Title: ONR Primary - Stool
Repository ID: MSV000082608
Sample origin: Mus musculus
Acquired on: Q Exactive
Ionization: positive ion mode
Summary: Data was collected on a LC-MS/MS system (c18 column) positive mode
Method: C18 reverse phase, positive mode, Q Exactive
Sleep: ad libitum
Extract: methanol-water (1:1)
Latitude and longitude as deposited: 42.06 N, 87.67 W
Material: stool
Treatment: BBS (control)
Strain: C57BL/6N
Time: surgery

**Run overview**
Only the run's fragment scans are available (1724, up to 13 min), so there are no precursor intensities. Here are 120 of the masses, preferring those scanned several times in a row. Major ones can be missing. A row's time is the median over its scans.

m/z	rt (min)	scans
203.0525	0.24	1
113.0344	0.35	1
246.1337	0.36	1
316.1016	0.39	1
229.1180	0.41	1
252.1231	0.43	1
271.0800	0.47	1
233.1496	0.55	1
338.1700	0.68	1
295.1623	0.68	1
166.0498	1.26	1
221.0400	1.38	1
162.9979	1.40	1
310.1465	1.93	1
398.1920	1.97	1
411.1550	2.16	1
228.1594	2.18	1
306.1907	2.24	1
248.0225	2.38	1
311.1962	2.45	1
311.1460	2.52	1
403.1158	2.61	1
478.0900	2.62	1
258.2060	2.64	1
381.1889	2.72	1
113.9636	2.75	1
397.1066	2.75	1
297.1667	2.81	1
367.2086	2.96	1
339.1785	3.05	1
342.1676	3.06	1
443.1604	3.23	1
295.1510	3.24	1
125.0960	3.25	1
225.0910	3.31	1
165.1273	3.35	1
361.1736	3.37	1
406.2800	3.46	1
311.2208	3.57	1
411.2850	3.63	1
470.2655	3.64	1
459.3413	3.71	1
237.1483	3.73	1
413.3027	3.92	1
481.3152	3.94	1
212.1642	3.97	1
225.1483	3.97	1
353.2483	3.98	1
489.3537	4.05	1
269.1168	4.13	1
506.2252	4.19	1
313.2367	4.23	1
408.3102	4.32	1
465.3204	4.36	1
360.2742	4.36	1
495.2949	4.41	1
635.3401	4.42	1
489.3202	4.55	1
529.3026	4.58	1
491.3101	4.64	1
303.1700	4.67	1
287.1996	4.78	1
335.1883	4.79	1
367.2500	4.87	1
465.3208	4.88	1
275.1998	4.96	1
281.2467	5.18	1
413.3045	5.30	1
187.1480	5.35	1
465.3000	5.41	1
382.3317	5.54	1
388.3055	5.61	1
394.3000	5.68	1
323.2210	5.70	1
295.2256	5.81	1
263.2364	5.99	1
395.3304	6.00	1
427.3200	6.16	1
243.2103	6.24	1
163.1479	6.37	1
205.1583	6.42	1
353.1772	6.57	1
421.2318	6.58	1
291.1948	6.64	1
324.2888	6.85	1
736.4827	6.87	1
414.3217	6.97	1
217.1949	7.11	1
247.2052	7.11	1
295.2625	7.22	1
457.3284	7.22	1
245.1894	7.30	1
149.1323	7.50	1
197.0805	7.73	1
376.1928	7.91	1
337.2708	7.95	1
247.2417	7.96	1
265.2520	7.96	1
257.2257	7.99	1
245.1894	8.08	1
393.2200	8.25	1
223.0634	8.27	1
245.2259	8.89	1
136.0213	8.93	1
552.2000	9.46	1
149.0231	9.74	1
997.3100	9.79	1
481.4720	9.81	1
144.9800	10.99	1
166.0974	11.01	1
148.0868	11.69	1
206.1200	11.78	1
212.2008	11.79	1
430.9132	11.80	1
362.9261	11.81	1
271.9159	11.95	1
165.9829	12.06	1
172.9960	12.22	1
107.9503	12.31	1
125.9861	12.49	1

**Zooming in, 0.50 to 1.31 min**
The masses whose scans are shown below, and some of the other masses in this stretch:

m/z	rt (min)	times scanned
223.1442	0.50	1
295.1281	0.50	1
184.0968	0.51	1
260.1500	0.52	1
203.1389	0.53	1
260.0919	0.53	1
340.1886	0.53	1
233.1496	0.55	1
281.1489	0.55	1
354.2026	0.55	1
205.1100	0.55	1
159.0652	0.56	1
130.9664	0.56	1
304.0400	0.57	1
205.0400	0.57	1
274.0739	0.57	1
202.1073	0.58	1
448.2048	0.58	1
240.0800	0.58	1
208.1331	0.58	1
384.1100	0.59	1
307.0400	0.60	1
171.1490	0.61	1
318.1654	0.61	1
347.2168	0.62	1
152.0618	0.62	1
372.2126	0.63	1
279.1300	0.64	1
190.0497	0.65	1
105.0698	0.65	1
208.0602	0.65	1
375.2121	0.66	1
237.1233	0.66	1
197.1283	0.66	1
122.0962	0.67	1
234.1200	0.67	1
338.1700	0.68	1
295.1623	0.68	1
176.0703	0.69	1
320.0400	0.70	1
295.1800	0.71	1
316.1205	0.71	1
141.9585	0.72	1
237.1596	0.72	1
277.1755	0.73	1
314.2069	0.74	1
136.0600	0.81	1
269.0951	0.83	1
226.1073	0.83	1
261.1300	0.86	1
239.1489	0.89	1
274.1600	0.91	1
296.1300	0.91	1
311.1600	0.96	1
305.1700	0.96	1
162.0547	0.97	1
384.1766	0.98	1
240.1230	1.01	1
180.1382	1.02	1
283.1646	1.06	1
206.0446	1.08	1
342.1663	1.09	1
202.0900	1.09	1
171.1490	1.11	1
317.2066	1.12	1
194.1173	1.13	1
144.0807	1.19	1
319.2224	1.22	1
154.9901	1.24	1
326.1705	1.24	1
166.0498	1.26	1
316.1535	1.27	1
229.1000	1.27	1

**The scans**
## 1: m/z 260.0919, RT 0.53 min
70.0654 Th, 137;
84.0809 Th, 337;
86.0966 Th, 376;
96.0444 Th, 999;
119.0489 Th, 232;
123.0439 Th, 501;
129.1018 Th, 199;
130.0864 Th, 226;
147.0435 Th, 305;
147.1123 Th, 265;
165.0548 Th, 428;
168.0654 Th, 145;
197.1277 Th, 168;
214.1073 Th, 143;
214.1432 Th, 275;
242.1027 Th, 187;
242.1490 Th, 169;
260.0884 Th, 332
Peaks explained: 123.0439 C7H7O2+, 96.0444 C5H6NO+. Best ion formula, uncertain: C14H14NO4+. Estimated probability 0.56.
Ranked candidates for C14H14NO4 [M]+:
  O=C(O)C(Cc1ccc(O)cc1)[n+]1cccc(O)c1 (in silico), p=12%
  something else, p=88%

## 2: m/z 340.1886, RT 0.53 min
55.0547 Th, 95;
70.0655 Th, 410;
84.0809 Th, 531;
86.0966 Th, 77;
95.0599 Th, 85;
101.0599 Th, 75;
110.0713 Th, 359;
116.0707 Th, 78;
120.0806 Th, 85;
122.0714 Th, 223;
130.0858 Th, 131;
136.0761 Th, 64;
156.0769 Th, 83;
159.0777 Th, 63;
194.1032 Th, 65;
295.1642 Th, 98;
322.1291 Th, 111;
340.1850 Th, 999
Best ion formula, uncertain: C16H26N3O5+. Estimated probability 0.75.

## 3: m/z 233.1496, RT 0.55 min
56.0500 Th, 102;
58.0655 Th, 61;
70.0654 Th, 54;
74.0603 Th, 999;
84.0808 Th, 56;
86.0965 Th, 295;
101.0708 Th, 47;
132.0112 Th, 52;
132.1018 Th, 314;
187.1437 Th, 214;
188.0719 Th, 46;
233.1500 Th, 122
Losses from the precursor: CH2O2 to 187.1437. Ion C10H21N2O4+, likely [M+H]+ of C10H20N2O4; structure open. Estimated probability 0.98.

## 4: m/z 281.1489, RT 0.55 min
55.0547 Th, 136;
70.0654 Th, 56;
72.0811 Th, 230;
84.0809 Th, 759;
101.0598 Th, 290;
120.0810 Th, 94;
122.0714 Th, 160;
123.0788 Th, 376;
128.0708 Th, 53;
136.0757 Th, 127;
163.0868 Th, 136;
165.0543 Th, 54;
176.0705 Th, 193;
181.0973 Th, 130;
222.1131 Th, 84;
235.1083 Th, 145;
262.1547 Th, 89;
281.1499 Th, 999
Losses from the precursor: C2H6O to 235.1083. Best ion formula, uncertain: C14H21N2O4+. Estimated probability 0.59.
Ranked candidates for C14H20N2O4 [M+H]+:
  2-(5-aminopentanoylamino)-3-(4-hydroxyphenyl)propanoic acid, NCCCCC(=O)NC(Cc1ccc(O)cc1)C(=O)O, p=21%
  Val-Tyr, CC(C)C(N)C(=O)NC(Cc1ccc(O)cc1)C(=O)O, p=15%
  something else, p=64%

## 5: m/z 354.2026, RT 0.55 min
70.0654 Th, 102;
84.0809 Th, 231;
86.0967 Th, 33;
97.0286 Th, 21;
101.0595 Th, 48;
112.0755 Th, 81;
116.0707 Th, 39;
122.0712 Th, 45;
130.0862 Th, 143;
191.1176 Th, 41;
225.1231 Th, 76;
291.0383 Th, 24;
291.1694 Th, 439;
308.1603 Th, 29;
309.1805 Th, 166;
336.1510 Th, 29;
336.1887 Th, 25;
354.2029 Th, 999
Losses from the precursor: CH3NO to 309.1805. Low-mass fragments fit 130.0862 C6H12NO2+, 112.0755 C6H10NO+, 101.0595 C5H9O2+, 84.0809 C5H10N+, 70.0654 C4H8N+. Commonly read as 84.0809 (lysine or pipecolate immonium), 70.0654 (proline immonium), though other structures fit. Candidate ion formulas, none certain: C17H28N3O5+, score 0.69. Top candidate: [M+H]+ of C17H27N3O5. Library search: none.

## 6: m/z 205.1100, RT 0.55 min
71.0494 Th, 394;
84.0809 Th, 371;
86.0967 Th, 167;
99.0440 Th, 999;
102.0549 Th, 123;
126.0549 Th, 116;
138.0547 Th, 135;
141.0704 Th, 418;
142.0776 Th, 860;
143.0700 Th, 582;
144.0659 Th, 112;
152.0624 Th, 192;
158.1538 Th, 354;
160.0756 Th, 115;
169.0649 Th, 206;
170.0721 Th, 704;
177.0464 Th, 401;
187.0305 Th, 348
Losses from the precursor: H2O + NH3 to 170.0721. Low-mass fragments fit 138.0547 C7H8NO2+, 126.0549 C6H8NO2+, 86.0967 C5H12N+, 84.0809 C5H10N+, 71.0494 C4H7O+. Commonly read as 86.0967 (leucine or isoleucine immonium), 84.0809 (lysine or pipecolate immonium), though other structures fit. Formula: undetermined. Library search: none.

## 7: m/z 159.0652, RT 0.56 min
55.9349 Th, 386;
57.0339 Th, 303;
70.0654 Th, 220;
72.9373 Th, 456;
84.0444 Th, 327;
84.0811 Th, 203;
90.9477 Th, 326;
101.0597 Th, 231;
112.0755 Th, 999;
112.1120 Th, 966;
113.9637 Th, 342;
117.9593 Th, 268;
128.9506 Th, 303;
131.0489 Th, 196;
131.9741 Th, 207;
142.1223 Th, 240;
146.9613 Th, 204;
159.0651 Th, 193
Low-mass fragments fit 101.0597 C5H9O2+, 84.0444 C4H6NO+, 57.0339 C3H5O+. Commonly read as 84.0444 (glutamate or glutamine fragment), though other structures fit. Formula: undetermined. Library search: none.

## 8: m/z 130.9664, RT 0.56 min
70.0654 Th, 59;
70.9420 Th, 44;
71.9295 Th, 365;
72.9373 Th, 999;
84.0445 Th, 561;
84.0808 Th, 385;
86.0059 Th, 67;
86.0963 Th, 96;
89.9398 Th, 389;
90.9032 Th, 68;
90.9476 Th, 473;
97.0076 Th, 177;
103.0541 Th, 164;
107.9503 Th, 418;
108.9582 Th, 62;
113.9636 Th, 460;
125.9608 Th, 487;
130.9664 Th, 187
Reads as inorganic or metal-containing ion. Estimated probability 0.80.

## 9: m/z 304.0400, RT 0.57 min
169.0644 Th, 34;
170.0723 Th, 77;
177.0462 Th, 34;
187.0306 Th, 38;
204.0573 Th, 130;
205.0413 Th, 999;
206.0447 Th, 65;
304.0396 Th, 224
Reads as calcium adduct ion (CaC17H12O3+). Estimated probability 0.53.

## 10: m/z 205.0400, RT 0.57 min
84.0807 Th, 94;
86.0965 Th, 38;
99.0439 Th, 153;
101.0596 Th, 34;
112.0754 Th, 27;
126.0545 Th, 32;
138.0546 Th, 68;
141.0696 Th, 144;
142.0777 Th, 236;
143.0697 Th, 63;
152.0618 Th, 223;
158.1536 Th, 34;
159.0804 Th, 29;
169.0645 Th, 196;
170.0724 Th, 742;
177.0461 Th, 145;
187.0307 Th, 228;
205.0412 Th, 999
Losses from the precursor: H2O to 187.0307, CO to 177.0461, HCl to 169.0645. Low-mass fragments fit 141.0696 C11H9+. Formula: undetermined. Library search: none.

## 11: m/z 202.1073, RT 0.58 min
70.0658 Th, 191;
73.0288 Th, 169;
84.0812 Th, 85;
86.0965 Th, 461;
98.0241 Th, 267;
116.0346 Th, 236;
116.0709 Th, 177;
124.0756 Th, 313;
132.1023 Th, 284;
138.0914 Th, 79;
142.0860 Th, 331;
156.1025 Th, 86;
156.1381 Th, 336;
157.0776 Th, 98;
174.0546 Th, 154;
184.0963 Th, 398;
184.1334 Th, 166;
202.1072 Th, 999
Losses from the precursor: H2O to 184.0963, CH2O2 to 156.1025, C2H4O2 to 142.0860, C5H8O4 to 70.0658. Likely pantothenic acid, CC(C)(CO)C(O)C(=O)NCCC(=O)O (C9H17NO5, [M+H-H2O]+). Estimated probability 0.81. Class: Organooxygen compounds.
Ranked candidates for C9H17NO5 [M+H-H2O]+:
  pantothenic acid, CC(C)(CO)C(O)C(=O)NCCC(=O)O, p=81%
  something else, p=19%

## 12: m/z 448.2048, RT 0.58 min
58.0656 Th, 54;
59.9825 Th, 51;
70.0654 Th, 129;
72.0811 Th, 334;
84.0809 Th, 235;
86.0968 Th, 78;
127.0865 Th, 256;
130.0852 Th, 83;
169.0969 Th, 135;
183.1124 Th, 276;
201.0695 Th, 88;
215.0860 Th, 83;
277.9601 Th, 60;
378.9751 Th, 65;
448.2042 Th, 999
Low-mass fragments fit 169.0969 C8H13N2O2+, 127.0865 C6H11N2O+, 84.0809 C5H10N+, 72.0811 C4H10N+, 70.0654 C4H8N+. Commonly read as 84.0809 (lysine or pipecolate immonium), 70.0654 (proline immonium), though other structures fit. Candidate ion formulas, none certain: C26H30N3O2S+, score 0.46. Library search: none.

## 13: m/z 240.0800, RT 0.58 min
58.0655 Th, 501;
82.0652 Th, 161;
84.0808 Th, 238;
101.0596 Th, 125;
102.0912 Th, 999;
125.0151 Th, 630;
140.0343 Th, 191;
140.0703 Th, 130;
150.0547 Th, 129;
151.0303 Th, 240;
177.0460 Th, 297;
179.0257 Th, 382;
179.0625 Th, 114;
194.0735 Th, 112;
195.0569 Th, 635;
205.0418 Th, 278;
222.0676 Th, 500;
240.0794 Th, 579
Reads as calcium adduct ion (CaC12H17ONa+). Estimated probability 0.58.

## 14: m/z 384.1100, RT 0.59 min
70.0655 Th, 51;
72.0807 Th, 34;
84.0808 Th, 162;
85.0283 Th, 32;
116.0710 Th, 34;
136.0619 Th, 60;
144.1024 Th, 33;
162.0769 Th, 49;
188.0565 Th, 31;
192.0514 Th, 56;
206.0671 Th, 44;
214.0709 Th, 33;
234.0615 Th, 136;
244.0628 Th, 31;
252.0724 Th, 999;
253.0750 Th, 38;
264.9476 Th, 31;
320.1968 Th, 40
Low-mass fragments fit 136.0619 C5H6N5+, 84.0808 C5H10N+, 70.0655 C4H8N+. Commonly read as 84.0808 (lysine or pipecolate immonium), though other structures fit. Formula: undetermined. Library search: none.

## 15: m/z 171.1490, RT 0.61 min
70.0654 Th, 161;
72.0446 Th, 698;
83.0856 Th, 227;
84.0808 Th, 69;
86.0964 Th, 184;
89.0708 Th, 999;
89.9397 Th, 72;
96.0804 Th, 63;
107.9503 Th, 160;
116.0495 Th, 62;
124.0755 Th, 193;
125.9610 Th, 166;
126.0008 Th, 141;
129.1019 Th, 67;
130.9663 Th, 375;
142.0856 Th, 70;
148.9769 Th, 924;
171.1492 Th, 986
Peaks explained: 89.0708 C3H9N2O+, 86.0964 C5H12N+, 84.0808 C5H10N+, 83.0856 C6H11+, 72.0446 C3H6NO+, 70.0654 C4H8N+. Tentatively 3-Cyclohexyl-1,1-dimethylurea, CN(C)C(=O)NC1CCCCC1 (C9H18N2O, [M+H]+). Estimated probability 0.57.
Ranked candidates for C9H18N2O [M+H]+:
  3-Cyclohexyl-1,1-dimethylurea, CN(C)C(=O)NC1CCCCC1, p=57%
  something else, p=43%

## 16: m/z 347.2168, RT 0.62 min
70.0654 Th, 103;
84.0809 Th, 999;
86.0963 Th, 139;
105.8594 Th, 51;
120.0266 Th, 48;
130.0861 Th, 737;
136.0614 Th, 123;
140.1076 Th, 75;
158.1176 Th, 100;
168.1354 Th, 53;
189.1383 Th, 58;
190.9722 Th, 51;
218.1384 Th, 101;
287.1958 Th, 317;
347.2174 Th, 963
Losses from the precursor: C2H4O2 to 287.1958. Ion C16H31N2O6+, likely [M+H]+ of C16H30N2O6; structure open. Estimated probability 0.71. Class: Carboxylic acids and derivatives.

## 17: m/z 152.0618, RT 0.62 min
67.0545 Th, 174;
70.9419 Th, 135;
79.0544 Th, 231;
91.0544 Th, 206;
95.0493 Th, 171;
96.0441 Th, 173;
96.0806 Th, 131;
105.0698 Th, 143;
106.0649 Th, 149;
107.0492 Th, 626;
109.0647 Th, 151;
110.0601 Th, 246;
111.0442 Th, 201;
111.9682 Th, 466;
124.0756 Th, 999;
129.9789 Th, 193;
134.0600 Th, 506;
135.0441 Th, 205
Formula: undetermined. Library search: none.

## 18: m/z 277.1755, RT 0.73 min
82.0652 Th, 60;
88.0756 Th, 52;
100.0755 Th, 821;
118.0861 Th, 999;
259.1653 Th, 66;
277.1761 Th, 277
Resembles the [M+H]+ spectrum of 2-Amino-4-ethoxy-3-hydroxybutanoic acid (CCOCC(O)C(N)C(=O)O, m/z 164.0917); the precursor differs by +C6H11NO. Formula C12H24N2O5, [M+H]+. The formula is firmer than the structure.

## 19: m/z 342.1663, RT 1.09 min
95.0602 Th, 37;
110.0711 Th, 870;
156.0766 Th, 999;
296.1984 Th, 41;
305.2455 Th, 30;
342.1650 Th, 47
Best ion formula, uncertain: C15H24N3O6+. A better scan would help confirm this. Estimated probability 0.70.

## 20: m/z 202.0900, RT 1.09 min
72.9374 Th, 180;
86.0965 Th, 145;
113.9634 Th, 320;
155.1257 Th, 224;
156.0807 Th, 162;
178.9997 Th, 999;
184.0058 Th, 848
Low-mass fragments fit 86.0965 C5H12N+. Formula: undetermined. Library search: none.

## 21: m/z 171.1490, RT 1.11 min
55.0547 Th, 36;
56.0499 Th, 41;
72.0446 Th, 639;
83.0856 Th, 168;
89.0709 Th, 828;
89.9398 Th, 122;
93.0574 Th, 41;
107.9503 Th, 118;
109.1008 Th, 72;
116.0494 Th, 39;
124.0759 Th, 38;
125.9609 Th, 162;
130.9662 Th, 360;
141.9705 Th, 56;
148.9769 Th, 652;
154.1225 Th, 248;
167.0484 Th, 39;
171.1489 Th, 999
Losses from the precursor: NH3 to 154.1225. Fragments: 89.0709 C3H9N2O+, 72.0446 C3H6NO+. Tentatively 3-Cyclohexyl-1,1-dimethylurea, CN(C)C(=O)NC1CCCCC1 (C9H18N2O, [M+H]+). Estimated probability 0.58.
Ranked candidates for C9H18N2O [M+H]+:
  3-Cyclohexyl-1,1-dimethylurea, CN(C)C(=O)NC1CCCCC1, p=58%
  something else, p=42%

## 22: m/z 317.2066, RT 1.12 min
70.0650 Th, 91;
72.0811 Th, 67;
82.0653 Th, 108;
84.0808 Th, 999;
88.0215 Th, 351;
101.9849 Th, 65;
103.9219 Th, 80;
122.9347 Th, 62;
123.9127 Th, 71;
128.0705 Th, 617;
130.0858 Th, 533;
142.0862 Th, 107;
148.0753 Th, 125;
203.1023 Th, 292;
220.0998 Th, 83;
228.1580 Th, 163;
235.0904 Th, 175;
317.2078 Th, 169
Ion C15H29N2O5+, likely [M+H]+ of C15H28N2O5; structure open. Estimated probability 0.84.

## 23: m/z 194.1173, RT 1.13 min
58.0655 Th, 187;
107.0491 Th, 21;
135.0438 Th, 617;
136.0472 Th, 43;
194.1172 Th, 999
Losses from the precursor: C3H9N to 135.0438. Fragment formulas: 135.0438 C8H7O2+, 58.0655 C3H8N+. Tentatively (4-carboxyphenyl)methyl-trimethylazanium, C[N+](C)(C)Cc1ccc(C(=O)O)cc1 or a related isomer (C11H16NO2, [M]+). Estimated probability 0.52.
Ranked candidates for C11H16NO2 [M]+:
  (4-carboxyphenyl)methyl-trimethylazanium, C[N+](C)(C)Cc1ccc(C(=O)O)cc1, p=50%
  (3-carboxyphenyl)methyl-trimethylazanium, C[N+](C)(C)Cc1cccc(C(=O)O)c1, p=6%
  something else, p=44%

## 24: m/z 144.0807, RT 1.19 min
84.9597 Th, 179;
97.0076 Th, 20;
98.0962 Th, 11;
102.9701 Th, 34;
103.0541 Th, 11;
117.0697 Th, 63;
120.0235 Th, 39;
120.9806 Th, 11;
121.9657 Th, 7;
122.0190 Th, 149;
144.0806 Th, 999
Losses from the precursor: HCN to 117.0697. Best ion formula, uncertain: C10H10N+. Another ion of the same compound would help confirm this.

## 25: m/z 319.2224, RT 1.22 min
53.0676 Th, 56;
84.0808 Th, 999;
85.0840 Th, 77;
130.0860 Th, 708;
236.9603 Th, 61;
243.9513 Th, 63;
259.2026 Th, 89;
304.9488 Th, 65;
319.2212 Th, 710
Ion C15H31N2O5+, likely [M+H]+ of C15H30N2O5; structure open. Estimated probability 0.89.
Ranked candidates for C15H30N2O5 [M+H]+:
  Pegvaliase, COCCOCCCCCC(=O)NCCCCC(N)C(=O)O, p=35%
  something else, p=65%

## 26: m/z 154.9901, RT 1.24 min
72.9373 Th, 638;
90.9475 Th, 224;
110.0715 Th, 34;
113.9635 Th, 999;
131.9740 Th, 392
Reads as inorganic or metal-containing ion. Estimated probability 0.80.

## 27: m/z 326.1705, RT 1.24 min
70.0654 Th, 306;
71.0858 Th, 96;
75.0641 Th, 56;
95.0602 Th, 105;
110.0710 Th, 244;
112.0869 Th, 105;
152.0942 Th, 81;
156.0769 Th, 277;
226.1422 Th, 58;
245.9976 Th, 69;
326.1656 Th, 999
Candidate ion formulas, none certain: C15H24N3O5+, score 0.82. Top candidate: [M+H]+ of C15H23N3O5. If C15H24N3O5+: fragments: 156.0769 C6H10N3O2+, 112.0869 C5H10N3+, 110.0710 C5H8N3+, 70.0654 C4H8N+. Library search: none.

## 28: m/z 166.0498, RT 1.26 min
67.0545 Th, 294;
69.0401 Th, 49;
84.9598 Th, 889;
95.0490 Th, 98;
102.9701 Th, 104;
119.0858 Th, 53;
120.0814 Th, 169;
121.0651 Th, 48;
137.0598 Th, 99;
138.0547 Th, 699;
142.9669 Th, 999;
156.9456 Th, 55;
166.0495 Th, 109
Losses from the precursor: CO to 138.0547. Best ion formula, uncertain: C8H8NO3+. The call may need more than this one scan. Some main peaks are unassigned, so the spectrum may be mixed.

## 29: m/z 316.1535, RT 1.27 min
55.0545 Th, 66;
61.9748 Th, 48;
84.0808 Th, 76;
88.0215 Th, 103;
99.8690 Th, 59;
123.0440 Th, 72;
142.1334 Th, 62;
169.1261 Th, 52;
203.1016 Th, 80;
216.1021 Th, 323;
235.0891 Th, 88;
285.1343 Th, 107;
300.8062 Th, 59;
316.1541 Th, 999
Ion C18H22NO4+, likely [M+H]+ of C18H21NO4; structure open.

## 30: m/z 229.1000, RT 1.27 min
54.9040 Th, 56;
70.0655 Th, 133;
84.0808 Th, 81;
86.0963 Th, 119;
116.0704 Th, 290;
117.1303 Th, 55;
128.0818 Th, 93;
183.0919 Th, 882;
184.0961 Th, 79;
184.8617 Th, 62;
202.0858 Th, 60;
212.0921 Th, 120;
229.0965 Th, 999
Low-mass fragments fit 116.0704 C5H10NO2+, 86.0963 C5H12N+, 84.0808 C5H10N+, 70.0655 C4H8N+. Commonly read as 70.0655 (proline immonium), though other structures fit. Formula: undetermined. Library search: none.

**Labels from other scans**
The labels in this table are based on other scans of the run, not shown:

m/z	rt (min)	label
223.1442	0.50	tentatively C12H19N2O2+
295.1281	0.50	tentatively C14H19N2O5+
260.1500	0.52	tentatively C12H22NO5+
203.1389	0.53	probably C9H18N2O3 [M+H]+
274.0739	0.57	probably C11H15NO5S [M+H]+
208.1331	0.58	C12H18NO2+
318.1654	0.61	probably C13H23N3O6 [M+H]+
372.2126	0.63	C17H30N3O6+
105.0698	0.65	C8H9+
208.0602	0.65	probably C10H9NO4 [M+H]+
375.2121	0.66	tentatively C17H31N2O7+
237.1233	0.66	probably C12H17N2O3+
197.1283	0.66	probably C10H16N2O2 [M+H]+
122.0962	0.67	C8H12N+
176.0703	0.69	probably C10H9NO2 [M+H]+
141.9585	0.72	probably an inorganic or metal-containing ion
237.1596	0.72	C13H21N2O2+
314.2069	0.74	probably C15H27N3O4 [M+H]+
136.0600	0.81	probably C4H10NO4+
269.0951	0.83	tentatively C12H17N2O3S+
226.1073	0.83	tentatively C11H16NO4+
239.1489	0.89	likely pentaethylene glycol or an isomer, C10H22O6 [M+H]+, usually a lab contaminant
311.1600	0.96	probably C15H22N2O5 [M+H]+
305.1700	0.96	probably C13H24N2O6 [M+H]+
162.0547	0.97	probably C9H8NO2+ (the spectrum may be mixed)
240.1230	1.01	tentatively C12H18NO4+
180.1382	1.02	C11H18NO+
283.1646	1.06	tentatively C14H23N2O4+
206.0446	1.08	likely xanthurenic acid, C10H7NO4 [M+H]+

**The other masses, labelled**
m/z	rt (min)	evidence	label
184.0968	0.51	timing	probably [M+H-2H2O]+ of the molecule that gives 202.1073 (likely pantothenic acid)
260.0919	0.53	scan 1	tentatively C14H14NO4+
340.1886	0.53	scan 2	tentatively C16H26N3O5+
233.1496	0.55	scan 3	probably C10H20N2O4 [M+H]+
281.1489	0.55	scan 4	tentatively C14H21N2O4+
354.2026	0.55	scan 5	not assigned
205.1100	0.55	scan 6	not assigned
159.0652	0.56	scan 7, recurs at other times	not assigned (perhaps background, or a peak's tail)
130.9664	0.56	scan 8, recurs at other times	probably an inorganic or metal-containing ion (perhaps background, or a peak's tail)
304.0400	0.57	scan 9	probably a calcium adduct ion
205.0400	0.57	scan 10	not assigned
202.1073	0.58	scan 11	likely pantothenic acid, C9H17NO5 [M+H-H2O]+
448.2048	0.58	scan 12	not assigned
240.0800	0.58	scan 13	probably a calcium adduct ion
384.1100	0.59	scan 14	not assigned
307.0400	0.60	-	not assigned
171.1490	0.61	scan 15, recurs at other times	tentatively 3-Cyclohexyl-1,1-dimethylurea, C9H18N2O [M+H]+ (perhaps background, or a peak's tail)
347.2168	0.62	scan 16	probably C16H30N2O6 [M+H]+
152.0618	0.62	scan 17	not assigned
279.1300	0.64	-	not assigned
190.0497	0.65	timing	probably [M+H-H2O]+ of the molecule that gives 208.0602 (C10H9NO4)
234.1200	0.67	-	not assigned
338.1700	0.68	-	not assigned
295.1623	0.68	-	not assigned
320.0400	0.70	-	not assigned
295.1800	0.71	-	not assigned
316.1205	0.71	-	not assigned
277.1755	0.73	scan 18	probably C12H24N2O5 [M+H]+
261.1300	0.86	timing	probably [M+Na]+ of the molecule that gives 239.1489 (likely pentaethylene glycol or an isomer), usually a lab contaminant
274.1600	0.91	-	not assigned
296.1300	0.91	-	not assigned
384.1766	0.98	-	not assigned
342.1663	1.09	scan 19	tentatively C15H24N3O6+
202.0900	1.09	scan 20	not assigned
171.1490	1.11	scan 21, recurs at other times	tentatively 3-Cyclohexyl-1,1-dimethylurea, C9H18N2O [M+H]+ (perhaps background, or a peak's tail)
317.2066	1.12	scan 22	probably C15H28N2O5 [M+H]+
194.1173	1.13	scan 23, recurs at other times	tentatively (4-carboxyphenyl)methyl-trimethylazanium or an isomer, C11H16NO2 [M]+, usually a lab contaminant (perhaps background, or a peak's tail)
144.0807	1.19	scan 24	tentatively C10H10N+
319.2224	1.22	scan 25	probably C15H30N2O5 [M+H]+
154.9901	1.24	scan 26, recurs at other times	probably an inorganic or metal-containing ion (perhaps background, or a peak's tail)
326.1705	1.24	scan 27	not assigned
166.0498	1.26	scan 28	tentatively C8H8NO3+ (the spectrum may be mixed)
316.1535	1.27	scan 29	probably C18H21NO4 [M+H]+
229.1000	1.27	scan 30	not assigned

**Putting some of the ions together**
- At 0.58 min, 2 masses probably come from one molecule, likely pantothenic acid (C9H17NO5): 202.1073 [M+H-H2O]+ and 184.0968 [M+H-2H2O]+.
- At 0.65 min, 2 masses probably come from one molecule, C10H9NO4: 208.0602 [M+H]+ and 190.0497 [M+H-H2O]+.
- At 0.89 min, 2 masses probably come from one molecule, likely pentaethylene glycol or an isomer (C10H22O6), usually a lab contaminant: 239.1489 [M+H]+ and 261.1300 [M+Na]+.